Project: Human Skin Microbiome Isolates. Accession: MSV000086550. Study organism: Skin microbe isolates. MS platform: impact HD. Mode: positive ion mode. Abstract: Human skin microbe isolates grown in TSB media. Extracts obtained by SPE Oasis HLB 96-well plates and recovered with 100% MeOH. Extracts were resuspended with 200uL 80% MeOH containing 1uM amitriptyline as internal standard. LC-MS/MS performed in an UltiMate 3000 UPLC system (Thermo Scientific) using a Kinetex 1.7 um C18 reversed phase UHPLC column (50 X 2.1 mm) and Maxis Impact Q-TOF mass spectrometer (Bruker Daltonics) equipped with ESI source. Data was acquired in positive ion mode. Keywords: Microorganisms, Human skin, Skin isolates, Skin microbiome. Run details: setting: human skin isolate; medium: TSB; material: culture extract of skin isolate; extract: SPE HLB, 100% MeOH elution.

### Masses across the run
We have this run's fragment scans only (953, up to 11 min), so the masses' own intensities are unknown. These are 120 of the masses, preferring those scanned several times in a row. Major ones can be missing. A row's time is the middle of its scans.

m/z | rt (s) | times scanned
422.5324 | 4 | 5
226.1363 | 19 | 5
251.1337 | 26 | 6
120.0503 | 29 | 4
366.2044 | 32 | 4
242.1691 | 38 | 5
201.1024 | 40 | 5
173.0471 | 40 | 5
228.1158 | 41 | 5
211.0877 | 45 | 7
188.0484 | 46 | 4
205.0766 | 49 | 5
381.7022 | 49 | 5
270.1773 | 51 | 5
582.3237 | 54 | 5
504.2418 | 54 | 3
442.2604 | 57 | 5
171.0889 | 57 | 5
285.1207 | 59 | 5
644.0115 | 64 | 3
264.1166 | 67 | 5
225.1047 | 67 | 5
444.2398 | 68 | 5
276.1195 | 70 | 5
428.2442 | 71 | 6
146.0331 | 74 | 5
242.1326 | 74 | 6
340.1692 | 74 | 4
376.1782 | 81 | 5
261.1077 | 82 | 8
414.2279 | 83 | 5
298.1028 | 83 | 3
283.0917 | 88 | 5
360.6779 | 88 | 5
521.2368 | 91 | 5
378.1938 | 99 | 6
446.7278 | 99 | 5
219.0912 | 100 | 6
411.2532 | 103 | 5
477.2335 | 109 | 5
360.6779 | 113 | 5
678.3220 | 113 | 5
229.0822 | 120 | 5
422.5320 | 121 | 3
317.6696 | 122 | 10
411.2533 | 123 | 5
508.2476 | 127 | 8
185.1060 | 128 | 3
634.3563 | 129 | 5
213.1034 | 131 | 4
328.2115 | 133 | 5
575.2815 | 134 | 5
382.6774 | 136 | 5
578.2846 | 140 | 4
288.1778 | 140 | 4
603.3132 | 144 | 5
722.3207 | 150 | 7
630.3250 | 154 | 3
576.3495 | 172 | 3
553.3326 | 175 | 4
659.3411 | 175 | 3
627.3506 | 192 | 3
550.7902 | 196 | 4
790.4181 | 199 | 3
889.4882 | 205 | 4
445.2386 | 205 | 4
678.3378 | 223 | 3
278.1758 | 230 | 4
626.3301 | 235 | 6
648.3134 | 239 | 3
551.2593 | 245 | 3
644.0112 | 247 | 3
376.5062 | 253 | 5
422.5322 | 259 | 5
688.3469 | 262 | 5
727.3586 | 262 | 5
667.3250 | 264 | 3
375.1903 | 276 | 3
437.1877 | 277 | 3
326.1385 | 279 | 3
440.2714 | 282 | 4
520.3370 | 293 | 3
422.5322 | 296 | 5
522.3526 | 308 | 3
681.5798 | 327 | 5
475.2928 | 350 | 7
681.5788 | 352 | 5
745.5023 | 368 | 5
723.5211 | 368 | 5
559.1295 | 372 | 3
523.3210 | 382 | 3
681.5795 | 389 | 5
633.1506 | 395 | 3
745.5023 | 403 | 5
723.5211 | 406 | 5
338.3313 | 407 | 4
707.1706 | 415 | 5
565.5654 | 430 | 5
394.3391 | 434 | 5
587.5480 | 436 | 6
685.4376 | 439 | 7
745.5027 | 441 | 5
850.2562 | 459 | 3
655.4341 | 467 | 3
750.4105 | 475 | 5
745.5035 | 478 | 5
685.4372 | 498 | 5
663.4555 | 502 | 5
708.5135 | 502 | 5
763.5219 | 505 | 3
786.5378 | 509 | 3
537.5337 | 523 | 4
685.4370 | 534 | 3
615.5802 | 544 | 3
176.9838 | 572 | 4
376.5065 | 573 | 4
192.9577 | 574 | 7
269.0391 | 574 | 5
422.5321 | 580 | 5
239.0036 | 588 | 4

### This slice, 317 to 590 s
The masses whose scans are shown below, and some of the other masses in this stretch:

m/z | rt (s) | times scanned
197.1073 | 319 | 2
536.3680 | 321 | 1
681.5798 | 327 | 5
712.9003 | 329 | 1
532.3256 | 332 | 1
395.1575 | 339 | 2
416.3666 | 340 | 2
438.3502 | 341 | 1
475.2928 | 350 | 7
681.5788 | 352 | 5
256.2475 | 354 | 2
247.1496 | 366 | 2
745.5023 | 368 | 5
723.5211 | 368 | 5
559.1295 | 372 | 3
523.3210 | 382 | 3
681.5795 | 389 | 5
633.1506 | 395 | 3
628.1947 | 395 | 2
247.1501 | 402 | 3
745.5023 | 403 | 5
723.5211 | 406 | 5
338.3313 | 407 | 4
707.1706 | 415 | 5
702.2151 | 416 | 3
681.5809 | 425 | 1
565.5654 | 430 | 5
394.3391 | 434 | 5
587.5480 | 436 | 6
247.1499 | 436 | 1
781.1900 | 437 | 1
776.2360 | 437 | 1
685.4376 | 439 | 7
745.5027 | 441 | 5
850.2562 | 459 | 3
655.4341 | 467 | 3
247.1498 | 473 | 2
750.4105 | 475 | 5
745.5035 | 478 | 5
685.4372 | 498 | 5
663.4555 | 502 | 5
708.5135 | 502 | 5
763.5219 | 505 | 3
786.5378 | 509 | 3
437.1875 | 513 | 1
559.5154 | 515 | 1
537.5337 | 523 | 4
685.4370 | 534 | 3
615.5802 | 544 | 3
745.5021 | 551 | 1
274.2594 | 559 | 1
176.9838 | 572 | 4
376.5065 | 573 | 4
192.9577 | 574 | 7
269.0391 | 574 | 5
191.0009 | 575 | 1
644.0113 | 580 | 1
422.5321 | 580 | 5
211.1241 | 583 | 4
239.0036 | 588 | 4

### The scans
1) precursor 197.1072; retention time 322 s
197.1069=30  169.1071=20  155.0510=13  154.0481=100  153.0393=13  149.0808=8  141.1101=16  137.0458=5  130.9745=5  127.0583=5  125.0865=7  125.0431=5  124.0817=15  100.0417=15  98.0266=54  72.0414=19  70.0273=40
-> No confident formula. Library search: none.

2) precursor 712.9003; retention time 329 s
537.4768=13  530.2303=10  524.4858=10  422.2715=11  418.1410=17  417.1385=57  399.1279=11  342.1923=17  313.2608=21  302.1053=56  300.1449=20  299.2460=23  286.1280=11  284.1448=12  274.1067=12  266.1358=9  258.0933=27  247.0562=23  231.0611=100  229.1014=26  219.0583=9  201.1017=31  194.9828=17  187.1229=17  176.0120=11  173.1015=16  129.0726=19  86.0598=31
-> Low-mass fragments fit 86.0598 C4H8NO+. No confident formula. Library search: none.

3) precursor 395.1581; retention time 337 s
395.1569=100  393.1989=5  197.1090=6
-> Tentative composition C20H24N2NaO5+. This scan alone may not settle the call.

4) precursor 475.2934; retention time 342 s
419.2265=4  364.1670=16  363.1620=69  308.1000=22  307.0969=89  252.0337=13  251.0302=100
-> Tentative composition C26H35N8O+. Another ion of the same compound would help confirm this. Much of the strong signal is not assigned to this ion.

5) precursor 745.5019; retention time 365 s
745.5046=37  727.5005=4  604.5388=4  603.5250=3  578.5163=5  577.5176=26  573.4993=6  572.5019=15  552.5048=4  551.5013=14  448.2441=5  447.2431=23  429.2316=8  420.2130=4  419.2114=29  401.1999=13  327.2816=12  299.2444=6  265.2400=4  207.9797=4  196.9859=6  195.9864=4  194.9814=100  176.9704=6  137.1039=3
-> Tentative composition C38H75NaO10P+.
Fragment ions: 551.5013 C33H68NaO4+ loss of C5H7O6P | 573.4993 C34H70O4P+ loss of C4H5NaO6 | 745.5046 C38H75NaO10P+ precursor

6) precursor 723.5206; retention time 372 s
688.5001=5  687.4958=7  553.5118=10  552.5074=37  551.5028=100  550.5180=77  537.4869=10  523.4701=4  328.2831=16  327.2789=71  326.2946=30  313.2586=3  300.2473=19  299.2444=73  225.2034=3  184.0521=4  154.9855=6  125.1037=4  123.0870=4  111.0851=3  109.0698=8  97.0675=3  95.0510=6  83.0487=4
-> Tentative composition C38H76O10P+. This scan alone may not settle the call.

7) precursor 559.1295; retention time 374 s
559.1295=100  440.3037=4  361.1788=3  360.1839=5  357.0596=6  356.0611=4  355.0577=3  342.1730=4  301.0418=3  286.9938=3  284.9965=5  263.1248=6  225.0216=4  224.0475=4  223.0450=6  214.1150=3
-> Tentative composition C26H25ClN6NaO3S+. This scan alone may not settle the call. (p = 0.69).
Candidates for C26H25ClN6O3S [M+Na]+, with the chance of each: N#CCCN(C1CCCC1)S(=O)(=O)c1ccc(Nc2ncc3c(n2)-c2ccc(Cl)cc2NC(=O)C3)cc1 (8%) | [C-]#[N+]CCN(C1CCCC1)S(=O)(=O)c1ccc(Nc2ncc3c(n2)-c2ccc(Cl)cc2NC(=O)C3)cc1 (3%) | not listed (89%)
Fragment ions: 360.1839 C23H24N2O2+• | 559.1295 C26H25ClN6NaO3S+ precursor

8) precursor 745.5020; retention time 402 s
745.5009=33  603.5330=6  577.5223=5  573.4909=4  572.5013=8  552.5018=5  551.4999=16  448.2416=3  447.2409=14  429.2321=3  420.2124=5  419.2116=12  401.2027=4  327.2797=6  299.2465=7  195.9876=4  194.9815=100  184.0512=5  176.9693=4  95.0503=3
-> Tentative composition C38H75NaO10P+.
Fragment ions: 551.4999 C33H68NaO4+ loss of C5H7O6P | 603.5330 C37H72NaO4+ loss of CH3O6P | 745.5009 C38H75NaO10P+ precursor

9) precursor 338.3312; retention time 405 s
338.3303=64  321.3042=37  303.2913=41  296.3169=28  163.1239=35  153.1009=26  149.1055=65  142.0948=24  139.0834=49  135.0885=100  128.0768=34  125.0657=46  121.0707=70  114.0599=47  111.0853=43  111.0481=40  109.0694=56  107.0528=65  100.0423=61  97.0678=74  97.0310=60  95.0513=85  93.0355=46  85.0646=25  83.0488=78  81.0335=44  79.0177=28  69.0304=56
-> Neutral losses: NH3 to 321.3042. Low-mass fragments fit 85.0646 C5H9O+, 83.0488 C5H7O+, 81.0335 C5H5O+, 79.0177 C5H3O+. No confident formula. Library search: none.

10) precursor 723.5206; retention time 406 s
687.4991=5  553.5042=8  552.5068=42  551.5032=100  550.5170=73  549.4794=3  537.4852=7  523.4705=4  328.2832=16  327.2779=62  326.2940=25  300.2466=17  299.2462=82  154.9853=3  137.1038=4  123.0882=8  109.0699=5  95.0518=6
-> Tentative composition C38H76O10P+. This scan alone may not settle the call.

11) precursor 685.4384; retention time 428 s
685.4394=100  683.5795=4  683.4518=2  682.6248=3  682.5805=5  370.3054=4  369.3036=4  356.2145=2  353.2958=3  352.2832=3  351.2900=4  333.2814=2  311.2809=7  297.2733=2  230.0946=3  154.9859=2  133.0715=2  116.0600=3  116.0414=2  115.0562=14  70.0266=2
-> Tentative composition C42H63NaO4P+. Another ion of the same compound would help confirm this.

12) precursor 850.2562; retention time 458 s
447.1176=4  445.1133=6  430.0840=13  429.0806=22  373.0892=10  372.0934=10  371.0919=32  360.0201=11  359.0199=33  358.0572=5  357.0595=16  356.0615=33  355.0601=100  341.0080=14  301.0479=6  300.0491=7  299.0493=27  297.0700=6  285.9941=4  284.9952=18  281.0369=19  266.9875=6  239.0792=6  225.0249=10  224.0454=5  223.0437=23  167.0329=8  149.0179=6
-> Tentative composition C42H44NO18+. Another ion of the same compound would help confirm this. (p = 0.77).
Fragment ions: 167.0329 C8H7O4+ | 225.0249 C6H9O9+ | 281.0369 C8H11NO10+• | 357.0595 C18H13O8+ | 360.0201 C12H10NO12+ | 371.0919 C23H15O5+ | 429.0806 C21H17O10+ | 445.1133 C22H21O10+

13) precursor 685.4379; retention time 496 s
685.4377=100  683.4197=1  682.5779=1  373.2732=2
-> Ion formula C42H63NaO4P+; adduct and structure open. Another ion of the same compound would help confirm this.

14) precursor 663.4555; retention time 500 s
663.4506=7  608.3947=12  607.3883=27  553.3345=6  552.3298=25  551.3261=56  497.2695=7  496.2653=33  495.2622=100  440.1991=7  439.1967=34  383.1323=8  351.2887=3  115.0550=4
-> Ion formula C42H64O4P+; adduct and structure open. This scan alone may not settle the call.

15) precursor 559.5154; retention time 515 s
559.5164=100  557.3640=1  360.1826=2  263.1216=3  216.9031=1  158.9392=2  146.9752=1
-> Likely inorganic or metal-containing ion. This scan alone may not settle the call. (p = 0.78)

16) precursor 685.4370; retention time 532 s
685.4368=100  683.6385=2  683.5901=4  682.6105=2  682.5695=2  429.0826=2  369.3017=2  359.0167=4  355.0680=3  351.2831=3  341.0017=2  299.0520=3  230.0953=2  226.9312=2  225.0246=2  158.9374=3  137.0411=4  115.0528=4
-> Ion formula C42H63NaO4P+; adduct and structure open. Another ion of the same compound would help confirm this.

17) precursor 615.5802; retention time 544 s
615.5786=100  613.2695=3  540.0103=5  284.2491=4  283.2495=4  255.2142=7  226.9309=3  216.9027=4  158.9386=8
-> Likely inorganic or metal-containing ion. This scan alone may not settle the call. (p = 0.78)

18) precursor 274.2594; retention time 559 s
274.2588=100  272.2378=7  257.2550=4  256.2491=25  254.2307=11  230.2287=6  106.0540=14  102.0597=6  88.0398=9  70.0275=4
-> Neutral losses: H2O to 256.2491. No confident formula. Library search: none.

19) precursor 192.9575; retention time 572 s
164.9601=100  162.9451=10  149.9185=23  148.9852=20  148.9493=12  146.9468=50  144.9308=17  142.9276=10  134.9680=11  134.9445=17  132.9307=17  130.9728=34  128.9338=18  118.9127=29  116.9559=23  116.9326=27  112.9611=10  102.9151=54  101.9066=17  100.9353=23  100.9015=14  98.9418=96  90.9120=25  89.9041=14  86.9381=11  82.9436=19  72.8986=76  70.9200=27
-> Likely inorganic or metal-containing ion. (p = 0.80)

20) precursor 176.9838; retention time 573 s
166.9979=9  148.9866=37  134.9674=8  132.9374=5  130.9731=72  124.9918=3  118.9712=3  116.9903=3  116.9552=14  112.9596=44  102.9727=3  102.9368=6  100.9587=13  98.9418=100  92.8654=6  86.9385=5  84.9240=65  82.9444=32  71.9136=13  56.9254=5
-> Likely inorganic or metal-containing ion. (p = 0.80)

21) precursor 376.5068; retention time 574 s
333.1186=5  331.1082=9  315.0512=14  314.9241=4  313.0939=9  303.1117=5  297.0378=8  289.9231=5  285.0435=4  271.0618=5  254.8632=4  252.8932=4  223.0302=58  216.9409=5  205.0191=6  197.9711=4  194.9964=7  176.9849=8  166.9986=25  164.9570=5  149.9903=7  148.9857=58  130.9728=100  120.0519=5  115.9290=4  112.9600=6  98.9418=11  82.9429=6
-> Likely inorganic or metal-containing ion. This scan alone may not settle the call. (p = 0.78)

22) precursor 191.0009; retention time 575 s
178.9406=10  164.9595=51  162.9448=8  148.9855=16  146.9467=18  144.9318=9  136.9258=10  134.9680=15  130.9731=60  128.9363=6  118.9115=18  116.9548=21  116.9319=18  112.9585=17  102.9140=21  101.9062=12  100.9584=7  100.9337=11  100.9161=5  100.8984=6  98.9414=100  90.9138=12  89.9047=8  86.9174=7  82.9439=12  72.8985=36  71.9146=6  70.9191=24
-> Likely inorganic or metal-containing ion. (p = 0.80)

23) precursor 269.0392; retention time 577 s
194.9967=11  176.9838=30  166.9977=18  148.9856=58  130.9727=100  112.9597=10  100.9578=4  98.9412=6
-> Likely inorganic or metal-containing ion. (p = 0.80)

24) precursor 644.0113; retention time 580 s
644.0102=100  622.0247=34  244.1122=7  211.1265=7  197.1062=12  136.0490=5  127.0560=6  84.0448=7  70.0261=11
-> Likely inorganic or metal-containing ion. This scan alone may not settle the call. (p = 0.78)

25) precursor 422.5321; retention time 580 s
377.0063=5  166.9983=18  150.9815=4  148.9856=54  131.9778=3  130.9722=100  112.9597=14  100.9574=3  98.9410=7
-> Likely inorganic or metal-containing ion. (p = 0.80)

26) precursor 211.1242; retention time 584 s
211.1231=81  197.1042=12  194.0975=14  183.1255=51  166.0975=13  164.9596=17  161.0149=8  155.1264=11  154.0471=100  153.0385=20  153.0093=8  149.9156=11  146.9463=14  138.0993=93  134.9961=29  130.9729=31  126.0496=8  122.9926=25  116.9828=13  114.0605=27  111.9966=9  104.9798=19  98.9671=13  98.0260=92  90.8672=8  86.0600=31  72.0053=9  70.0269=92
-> Neutral losses: NH3 to 194.0975. No confident formula. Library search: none.

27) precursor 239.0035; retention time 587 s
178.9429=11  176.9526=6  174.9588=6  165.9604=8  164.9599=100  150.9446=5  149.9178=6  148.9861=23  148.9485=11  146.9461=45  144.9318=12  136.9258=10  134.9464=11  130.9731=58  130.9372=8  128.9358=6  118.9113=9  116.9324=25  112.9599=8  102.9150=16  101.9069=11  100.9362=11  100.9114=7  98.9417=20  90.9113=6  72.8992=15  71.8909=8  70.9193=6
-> Likely inorganic or metal-containing ion. (p = 0.80)

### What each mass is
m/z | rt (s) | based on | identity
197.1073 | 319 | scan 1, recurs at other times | unknown (perhaps background, or a peak's tail)
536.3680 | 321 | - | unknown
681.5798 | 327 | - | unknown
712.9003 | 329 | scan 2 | unknown
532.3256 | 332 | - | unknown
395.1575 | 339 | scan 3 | tentatively C20H24N2NaO5+
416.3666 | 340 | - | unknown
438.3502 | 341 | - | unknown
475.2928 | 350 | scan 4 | tentatively C26H35N8O+ (the spectrum may be mixed)
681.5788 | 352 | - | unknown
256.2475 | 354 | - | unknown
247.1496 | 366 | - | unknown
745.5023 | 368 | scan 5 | tentatively C38H75NaO10P+
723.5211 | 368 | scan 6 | tentatively C38H76O10P+
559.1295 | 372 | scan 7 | tentatively C26H25ClN6NaO3S+
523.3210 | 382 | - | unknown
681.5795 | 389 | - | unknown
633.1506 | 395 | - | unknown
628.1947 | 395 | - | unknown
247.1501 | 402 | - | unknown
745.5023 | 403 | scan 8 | tentatively C38H75NaO10P+
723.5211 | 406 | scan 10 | tentatively C38H76O10P+
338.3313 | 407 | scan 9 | unknown
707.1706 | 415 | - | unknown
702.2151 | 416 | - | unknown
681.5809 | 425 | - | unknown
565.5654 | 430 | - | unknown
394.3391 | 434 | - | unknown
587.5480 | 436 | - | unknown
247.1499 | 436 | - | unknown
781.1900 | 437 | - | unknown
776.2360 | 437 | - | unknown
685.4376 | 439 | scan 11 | tentatively C42H63NaO4P+
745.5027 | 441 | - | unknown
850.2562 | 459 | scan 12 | tentatively C42H44NO18+
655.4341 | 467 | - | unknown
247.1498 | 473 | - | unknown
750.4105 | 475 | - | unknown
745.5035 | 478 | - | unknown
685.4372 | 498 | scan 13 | probably C42H63NaO4P+
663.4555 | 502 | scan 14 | probably C42H64O4P+
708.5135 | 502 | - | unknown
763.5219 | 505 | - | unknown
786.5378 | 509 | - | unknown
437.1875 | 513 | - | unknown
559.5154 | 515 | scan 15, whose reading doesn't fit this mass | unknown
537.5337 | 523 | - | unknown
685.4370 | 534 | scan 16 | probably C42H63NaO4P+
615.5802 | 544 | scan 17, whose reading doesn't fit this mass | unknown
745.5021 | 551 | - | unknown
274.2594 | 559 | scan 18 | unknown
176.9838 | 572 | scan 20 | probably an inorganic or metal-containing ion
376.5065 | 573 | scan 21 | probably an inorganic or metal-containing ion
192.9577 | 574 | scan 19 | probably an inorganic or metal-containing ion
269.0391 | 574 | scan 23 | probably an inorganic or metal-containing ion
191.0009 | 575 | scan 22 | probably an inorganic or metal-containing ion
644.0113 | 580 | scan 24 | probably an inorganic or metal-containing ion
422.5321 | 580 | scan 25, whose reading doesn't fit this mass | unknown
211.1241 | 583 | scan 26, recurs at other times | unknown (perhaps background, or a peak's tail)
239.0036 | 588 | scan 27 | probably an inorganic or metal-containing ion